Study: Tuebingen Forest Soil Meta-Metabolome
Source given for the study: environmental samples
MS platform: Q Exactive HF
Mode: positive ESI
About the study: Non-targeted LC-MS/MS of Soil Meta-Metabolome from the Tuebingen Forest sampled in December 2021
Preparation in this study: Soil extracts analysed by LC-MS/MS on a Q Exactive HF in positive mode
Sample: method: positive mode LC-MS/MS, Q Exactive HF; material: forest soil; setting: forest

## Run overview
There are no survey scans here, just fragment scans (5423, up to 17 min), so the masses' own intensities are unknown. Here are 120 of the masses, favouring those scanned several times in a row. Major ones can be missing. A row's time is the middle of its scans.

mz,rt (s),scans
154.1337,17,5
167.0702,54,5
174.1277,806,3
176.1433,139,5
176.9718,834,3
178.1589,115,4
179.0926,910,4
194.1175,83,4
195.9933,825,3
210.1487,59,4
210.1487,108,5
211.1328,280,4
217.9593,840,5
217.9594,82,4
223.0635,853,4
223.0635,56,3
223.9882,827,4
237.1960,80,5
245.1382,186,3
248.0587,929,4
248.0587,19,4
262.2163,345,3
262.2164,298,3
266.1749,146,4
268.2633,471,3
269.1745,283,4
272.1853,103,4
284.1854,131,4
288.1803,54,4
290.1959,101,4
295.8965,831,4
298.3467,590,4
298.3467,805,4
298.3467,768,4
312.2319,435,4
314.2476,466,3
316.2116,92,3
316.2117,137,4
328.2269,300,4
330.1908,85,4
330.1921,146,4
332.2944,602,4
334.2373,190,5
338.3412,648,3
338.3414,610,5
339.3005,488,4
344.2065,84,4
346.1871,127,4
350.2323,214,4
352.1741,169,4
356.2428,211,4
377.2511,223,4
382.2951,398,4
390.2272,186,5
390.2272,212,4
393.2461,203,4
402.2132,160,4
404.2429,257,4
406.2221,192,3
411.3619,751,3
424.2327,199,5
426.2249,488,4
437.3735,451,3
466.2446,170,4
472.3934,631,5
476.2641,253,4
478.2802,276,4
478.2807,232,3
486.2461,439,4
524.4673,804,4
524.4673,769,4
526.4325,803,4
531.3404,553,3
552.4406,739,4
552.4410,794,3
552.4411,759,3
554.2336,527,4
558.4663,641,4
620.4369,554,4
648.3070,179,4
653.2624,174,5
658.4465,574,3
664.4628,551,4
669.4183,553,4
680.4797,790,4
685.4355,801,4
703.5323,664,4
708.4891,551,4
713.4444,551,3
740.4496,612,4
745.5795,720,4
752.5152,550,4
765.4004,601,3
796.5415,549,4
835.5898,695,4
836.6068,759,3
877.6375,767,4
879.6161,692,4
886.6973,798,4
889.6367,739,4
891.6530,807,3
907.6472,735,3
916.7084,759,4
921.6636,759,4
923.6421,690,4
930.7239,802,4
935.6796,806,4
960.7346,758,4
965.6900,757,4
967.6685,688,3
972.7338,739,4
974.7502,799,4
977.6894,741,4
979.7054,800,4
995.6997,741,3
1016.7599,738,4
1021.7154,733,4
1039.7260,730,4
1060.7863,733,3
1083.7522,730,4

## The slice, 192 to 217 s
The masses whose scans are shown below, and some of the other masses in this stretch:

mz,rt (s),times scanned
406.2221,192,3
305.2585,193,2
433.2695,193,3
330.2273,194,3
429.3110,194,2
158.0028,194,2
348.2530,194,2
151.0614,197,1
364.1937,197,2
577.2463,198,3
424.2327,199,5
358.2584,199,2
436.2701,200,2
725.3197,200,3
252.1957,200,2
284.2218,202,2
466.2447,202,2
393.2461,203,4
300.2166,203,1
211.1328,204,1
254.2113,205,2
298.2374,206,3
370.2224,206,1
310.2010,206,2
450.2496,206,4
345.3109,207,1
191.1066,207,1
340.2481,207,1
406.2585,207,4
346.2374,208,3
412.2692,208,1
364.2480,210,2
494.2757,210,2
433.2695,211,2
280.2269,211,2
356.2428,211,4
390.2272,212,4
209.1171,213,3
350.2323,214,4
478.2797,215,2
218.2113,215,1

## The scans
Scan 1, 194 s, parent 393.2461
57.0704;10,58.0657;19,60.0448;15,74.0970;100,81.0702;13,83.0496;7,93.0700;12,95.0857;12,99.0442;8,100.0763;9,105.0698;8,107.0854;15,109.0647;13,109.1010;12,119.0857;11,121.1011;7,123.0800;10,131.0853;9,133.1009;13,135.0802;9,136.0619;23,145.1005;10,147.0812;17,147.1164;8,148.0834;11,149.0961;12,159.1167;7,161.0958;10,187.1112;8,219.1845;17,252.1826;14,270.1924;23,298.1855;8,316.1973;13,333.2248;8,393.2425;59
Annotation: Composition C22H34NO5+; not identified further. What was isolated is the M+1 isotope of that ion.

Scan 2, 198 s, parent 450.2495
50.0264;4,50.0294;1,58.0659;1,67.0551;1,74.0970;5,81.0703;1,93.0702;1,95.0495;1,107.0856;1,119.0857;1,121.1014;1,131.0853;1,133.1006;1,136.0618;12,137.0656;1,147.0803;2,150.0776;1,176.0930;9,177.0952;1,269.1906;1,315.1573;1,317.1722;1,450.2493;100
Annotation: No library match. No confident formula. Fragments with one fitting formula: 150.0776 C6H8N5+, 147.0803 C10H11O+, 119.0857 C9H11+, 107.0856 C8H11+, 93.0702 C7H9+, 81.0703 C6H9+.

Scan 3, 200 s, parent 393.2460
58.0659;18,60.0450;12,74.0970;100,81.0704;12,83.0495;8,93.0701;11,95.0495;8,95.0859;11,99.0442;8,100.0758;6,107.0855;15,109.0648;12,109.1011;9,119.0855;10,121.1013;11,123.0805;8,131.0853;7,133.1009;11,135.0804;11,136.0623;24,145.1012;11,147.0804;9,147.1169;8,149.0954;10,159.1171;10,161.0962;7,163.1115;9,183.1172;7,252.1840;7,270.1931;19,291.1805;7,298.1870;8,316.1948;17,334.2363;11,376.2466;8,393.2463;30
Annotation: Best ion formula, uncertain: C22H34NO5+. What was isolated is the M+1 isotope of that ion.

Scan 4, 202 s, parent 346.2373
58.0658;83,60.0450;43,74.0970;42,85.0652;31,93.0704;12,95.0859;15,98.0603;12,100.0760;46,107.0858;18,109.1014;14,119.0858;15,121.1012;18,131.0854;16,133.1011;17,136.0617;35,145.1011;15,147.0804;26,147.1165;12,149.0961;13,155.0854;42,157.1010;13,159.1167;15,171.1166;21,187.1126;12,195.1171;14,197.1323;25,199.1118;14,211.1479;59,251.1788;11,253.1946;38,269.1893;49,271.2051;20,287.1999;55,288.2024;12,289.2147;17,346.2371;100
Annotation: Composition C21H32NO3+; not identified further.
Peak assignments:
m/z 58.0658 C3H8N+
m/z 60.0450 C2H6NO+
m/z 74.0970 C4H12N+
m/z 85.0652 C5H9O+
m/z 93.0704 C7H9+
m/z 95.0859 C7H11+
m/z 98.0603 C5H8NO+
m/z 100.0760 C5H10NO+
m/z 107.0858 C8H11+
m/z 109.1014 C8H13+
m/z 119.0858 C9H11+
m/z 147.0804 C10H11O+
m/z 149.0961 C10H13O+
m/z 155.0854 C12H11+
m/z 187.1126 C13H15O+
m/z 197.1323 C15H17+
m/z 199.1118 C14H15O+
m/z 211.1479 C16H19+
m/z 251.1788 C19H23+
m/z 253.1946 C19H25+
m/z 269.1893 C19H25O+
m/z 271.2051 C19H27O+
m/z 346.2371 C21H32NO3+ precursor

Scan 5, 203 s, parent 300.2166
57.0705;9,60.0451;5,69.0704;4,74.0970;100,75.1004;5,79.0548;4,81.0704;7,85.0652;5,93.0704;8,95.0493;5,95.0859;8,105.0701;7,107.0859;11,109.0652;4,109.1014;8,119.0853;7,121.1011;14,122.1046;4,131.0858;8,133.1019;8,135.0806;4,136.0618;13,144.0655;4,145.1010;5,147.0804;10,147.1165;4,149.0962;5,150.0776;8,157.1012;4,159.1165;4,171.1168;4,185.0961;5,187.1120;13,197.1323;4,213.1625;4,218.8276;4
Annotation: Composition C16H30NO4+; not identified further.
Peak assignments:
m/z 57.0705 C4H9+
m/z 69.0704 C5H9+
m/z 81.0704 C6H9+
m/z 85.0652 C5H9O+
m/z 93.0704 C7H9+
m/z 95.0493 C6H7O+
m/z 95.0859 C7H11+
m/z 105.0701 C8H9+
m/z 107.0859 C8H11+
m/z 109.0652 C7H9O+
m/z 109.1014 C8H13+
m/z 119.0853 C9H11+
m/z 147.0804 C10H11O+
m/z 149.0962 C10H13O+
m/z 187.1120 C13H15O+
m/z 197.1323 C15H17+

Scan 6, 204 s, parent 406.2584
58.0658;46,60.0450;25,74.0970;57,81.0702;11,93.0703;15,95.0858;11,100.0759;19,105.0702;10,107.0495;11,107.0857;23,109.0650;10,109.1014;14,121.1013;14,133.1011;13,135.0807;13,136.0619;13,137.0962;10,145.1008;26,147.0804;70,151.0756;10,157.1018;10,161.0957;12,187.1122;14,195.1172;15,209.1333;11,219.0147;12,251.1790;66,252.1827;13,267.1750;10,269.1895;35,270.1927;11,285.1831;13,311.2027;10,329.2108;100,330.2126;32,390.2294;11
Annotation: Composition C23H36NO5+; not identified further.
Peak assignments:
m/z 81.0702 C6H9+
m/z 93.0703 C7H9+
m/z 95.0858 C7H11+
m/z 105.0702 C8H9+
m/z 107.0495 C7H7O+
m/z 107.0857 C8H11+
m/z 109.0650 C7H9O+
m/z 109.1014 C8H13+
m/z 135.0807 C9H11O+
m/z 137.0962 C9H13O+
m/z 147.0804 C10H11O+
m/z 151.0756 C9H11O2+
m/z 161.0957 C11H13O+
m/z 187.1122 C13H15O+
m/z 195.1172 C15H15+
m/z 209.1333 C16H17+
m/z 269.1895 C19H25O+
m/z 329.2108 C21H29O3+

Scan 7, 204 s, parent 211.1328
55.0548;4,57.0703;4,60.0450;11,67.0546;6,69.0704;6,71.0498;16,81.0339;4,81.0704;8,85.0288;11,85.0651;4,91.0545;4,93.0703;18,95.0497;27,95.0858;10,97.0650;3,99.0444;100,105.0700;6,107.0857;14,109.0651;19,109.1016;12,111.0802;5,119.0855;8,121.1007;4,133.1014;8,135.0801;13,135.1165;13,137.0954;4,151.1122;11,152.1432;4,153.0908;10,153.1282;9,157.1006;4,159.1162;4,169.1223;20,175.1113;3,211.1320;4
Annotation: Composition C12H19O3+; not identified further.
Peak assignments:
m/z 67.0546 C5H7+
m/z 69.0704 C5H9+
m/z 71.0498 C4H7O+
m/z 81.0704 C6H9+
m/z 85.0288 C4H5O2+
m/z 85.0651 C5H9O+
m/z 91.0545 C7H7+
m/z 93.0703 C7H9+
m/z 95.0497 C6H7O+
m/z 95.0858 C7H11+
m/z 99.0444 C5H7O2+
m/z 105.0700 C8H9+
m/z 107.0857 C8H11+
m/z 109.0651 C7H9O+
m/z 109.1016 C8H13+
m/z 111.0802 C7H11O+
m/z 119.0855 C9H11+
m/z 135.0801 C9H11O+
m/z 151.1122 C10H15O+
m/z 153.0908 C9H13O2+
m/z 153.1282 C10H17O+
m/z 169.1223 C10H17O2+
m/z 211.1320 C12H19O3+ precursor

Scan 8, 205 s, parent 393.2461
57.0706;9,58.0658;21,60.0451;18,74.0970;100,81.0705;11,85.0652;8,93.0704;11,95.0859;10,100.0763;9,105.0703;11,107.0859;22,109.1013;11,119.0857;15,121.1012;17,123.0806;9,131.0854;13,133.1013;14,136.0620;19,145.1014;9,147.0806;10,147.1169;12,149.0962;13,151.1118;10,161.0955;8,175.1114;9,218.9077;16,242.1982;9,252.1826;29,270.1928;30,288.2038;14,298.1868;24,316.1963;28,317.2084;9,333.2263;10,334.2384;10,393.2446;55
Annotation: Best ion formula, uncertain: C22H34NO5+. What was isolated is the M+1 isotope of that ion.

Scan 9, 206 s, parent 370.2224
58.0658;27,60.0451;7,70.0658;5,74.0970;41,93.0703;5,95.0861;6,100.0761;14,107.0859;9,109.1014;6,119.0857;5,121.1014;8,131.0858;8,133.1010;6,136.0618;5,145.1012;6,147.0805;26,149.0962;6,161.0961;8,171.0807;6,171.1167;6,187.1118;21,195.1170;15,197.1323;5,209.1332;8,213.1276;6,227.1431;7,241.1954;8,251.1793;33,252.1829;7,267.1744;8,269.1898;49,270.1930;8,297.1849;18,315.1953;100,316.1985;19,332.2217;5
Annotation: Best ion formula, uncertain: C19H32NO6+. A better scan would help confirm this. Some main peaks are unassigned, so the spectrum may be mixed.

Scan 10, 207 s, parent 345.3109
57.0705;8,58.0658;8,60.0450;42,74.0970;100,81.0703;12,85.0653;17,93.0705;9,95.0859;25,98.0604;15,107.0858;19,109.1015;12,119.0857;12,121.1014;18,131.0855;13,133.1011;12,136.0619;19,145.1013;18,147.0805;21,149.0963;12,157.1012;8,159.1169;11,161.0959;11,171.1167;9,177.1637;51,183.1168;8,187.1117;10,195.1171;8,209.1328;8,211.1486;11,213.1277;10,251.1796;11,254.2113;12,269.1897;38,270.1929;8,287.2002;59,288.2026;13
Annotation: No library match. No confident formula. Fragments with one fitting formula: 119.0857 C9H11+, 109.1015 C8H13+, 107.0858 C8H11+, 98.0604 C5H8NO+, 95.0859 C7H11+, 85.0653 C5H9O+, 81.0703 C6H9+.

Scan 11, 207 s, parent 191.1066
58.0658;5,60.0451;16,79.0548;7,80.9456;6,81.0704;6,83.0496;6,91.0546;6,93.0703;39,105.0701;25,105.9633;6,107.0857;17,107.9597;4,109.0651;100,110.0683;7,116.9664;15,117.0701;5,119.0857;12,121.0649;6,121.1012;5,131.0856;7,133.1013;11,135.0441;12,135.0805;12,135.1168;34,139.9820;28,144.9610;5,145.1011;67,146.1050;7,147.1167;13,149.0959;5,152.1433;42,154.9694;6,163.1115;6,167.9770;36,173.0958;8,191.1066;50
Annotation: Composition C12H15O2+; not identified further.
Peak assignments:
m/z 79.0548 C6H7+
m/z 81.0704 C6H9+
m/z 83.0496 C5H7O+
m/z 91.0546 C7H7+
m/z 93.0703 C7H9+
m/z 105.0701 C8H9+
m/z 107.0857 C8H11+
m/z 109.0651 C7H9O+
m/z 117.0701 C9H9+
m/z 119.0857 C9H11+
m/z 121.0649 C8H9O+
m/z 135.0441 C8H7O2+
m/z 135.0805 C9H11O+
m/z 149.0959 C10H13O+
m/z 163.1115 C11H15O+
m/z 173.0958 C12H13O+
m/z 191.1066 C12H15O2+ precursor

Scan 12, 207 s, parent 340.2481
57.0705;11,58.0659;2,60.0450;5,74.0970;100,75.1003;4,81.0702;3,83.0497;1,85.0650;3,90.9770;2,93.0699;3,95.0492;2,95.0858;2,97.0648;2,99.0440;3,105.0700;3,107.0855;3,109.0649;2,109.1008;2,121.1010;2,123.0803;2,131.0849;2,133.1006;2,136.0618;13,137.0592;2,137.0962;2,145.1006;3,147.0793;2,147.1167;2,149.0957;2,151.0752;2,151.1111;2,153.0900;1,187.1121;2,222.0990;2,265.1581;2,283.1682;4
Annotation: Composition C19H34NO4+; not identified further.
Peak assignments:
m/z 57.0705 C4H9+

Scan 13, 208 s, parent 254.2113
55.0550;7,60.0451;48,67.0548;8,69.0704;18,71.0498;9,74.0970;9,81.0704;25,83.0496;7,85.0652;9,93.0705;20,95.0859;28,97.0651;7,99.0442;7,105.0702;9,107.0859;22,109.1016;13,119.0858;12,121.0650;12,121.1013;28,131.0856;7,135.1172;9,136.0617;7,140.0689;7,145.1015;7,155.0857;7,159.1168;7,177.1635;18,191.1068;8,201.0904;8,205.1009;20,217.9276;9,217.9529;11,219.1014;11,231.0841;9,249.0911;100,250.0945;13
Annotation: Best ion formula, uncertain: C15H28NO2+.
Peak assignments:
m/z 55.0550 C4H7+
m/z 67.0548 C5H7+
m/z 69.0704 C5H9+
m/z 71.0498 C4H7O+
m/z 81.0704 C6H9+
m/z 83.0496 C5H7O+
m/z 85.0652 C5H9O+
m/z 93.0705 C7H9+
m/z 95.0859 C7H11+
m/z 97.0651 C6H9O+
m/z 99.0442 C5H7O2+
m/z 105.0702 C8H9+
m/z 107.0859 C8H11+
m/z 109.1016 C8H13+
m/z 119.0858 C9H11+
m/z 121.0650 C8H9O+
m/z 177.1635 C13H21+

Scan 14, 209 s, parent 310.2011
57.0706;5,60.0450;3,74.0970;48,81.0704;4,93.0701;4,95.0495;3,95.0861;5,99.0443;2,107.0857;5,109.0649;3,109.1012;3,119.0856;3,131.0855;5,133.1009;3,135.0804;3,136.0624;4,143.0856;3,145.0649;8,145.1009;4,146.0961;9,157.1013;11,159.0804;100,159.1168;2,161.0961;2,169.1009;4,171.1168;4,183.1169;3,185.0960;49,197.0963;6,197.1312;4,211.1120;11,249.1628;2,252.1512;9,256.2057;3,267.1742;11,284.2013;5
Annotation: Composition C17H28NO4+; not identified further.
Peak assignments:
m/z 57.0706 C4H9+
m/z 93.0701 C7H9+
m/z 95.0861 C7H11+
m/z 107.0857 C8H11+
m/z 145.0649 C10H9O+
m/z 159.0804 C11H11O+
m/z 197.0963 C14H13O+
m/z 211.1120 C15H15O+

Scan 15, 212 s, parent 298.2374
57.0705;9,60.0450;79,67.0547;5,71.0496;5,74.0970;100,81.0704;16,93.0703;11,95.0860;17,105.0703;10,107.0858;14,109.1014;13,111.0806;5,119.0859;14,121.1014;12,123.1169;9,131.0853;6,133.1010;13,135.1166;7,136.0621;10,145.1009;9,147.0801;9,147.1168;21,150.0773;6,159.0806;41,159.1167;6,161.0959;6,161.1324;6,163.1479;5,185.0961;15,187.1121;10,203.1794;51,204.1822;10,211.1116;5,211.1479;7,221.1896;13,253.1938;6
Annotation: Composition C17H32NO3+; not identified further.
Peak assignments:
m/z 57.0705 C4H9+
m/z 67.0547 C5H7+
m/z 71.0496 C4H7O+
m/z 81.0704 C6H9+
m/z 93.0703 C7H9+
m/z 95.0860 C7H11+
m/z 105.0703 C8H9+
m/z 107.0858 C8H11+
m/z 109.1014 C8H13+
m/z 111.0806 C7H11O+
m/z 119.0859 C9H11+
m/z 147.0801 C10H11O+
m/z 159.0806 C11H11O+
m/z 161.0959 C11H13O+
m/z 161.1324 C12H17+
m/z 163.1479 C12H19+
m/z 203.1794 C15H23+
m/z 221.1896 C15H25O+

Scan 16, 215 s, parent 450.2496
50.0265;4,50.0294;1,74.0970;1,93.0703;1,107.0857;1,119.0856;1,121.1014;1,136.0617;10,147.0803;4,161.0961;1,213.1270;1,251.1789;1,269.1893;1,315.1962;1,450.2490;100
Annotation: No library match. No confident formula. Fragments with one fitting formula: 147.0803 C10H11O+, 119.0856 C9H11+, 107.0857 C8H11+, 93.0703 C7H9+, 74.0970 C4H12N+.

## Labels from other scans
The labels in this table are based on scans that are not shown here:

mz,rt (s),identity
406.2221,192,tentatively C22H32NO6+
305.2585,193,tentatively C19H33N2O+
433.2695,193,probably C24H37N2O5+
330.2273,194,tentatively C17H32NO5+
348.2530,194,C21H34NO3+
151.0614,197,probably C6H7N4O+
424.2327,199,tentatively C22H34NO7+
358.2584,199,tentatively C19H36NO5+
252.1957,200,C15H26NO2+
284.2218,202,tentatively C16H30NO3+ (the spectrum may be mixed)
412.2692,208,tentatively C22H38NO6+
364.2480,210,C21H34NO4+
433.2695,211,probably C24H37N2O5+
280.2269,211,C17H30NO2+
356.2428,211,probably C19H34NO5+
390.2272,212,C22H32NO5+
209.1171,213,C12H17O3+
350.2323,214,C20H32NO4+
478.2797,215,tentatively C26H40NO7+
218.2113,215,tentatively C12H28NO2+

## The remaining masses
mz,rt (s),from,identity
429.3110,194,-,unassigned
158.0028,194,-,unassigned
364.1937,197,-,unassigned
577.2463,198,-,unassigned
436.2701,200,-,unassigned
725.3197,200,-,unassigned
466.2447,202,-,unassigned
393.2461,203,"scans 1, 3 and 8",perhaps an isotope peak of C22H34NO5+
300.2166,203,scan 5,C16H30NO4+
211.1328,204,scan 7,C12H19O3+
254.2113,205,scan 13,tentatively C15H28NO2+
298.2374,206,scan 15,C17H32NO3+
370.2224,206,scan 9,tentatively C19H32NO6+ (the spectrum may be mixed)
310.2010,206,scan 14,C17H28NO4+
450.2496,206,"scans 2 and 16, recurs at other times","unassigned (perhaps background, or a peak's tail)"
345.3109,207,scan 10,unassigned
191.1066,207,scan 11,C12H15O2+
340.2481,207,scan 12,C19H34NO4+
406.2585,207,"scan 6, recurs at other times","C23H36NO5+ (perhaps background, or a peak's tail)"
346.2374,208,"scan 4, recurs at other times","C21H32NO3+ (perhaps background, or a peak's tail)"
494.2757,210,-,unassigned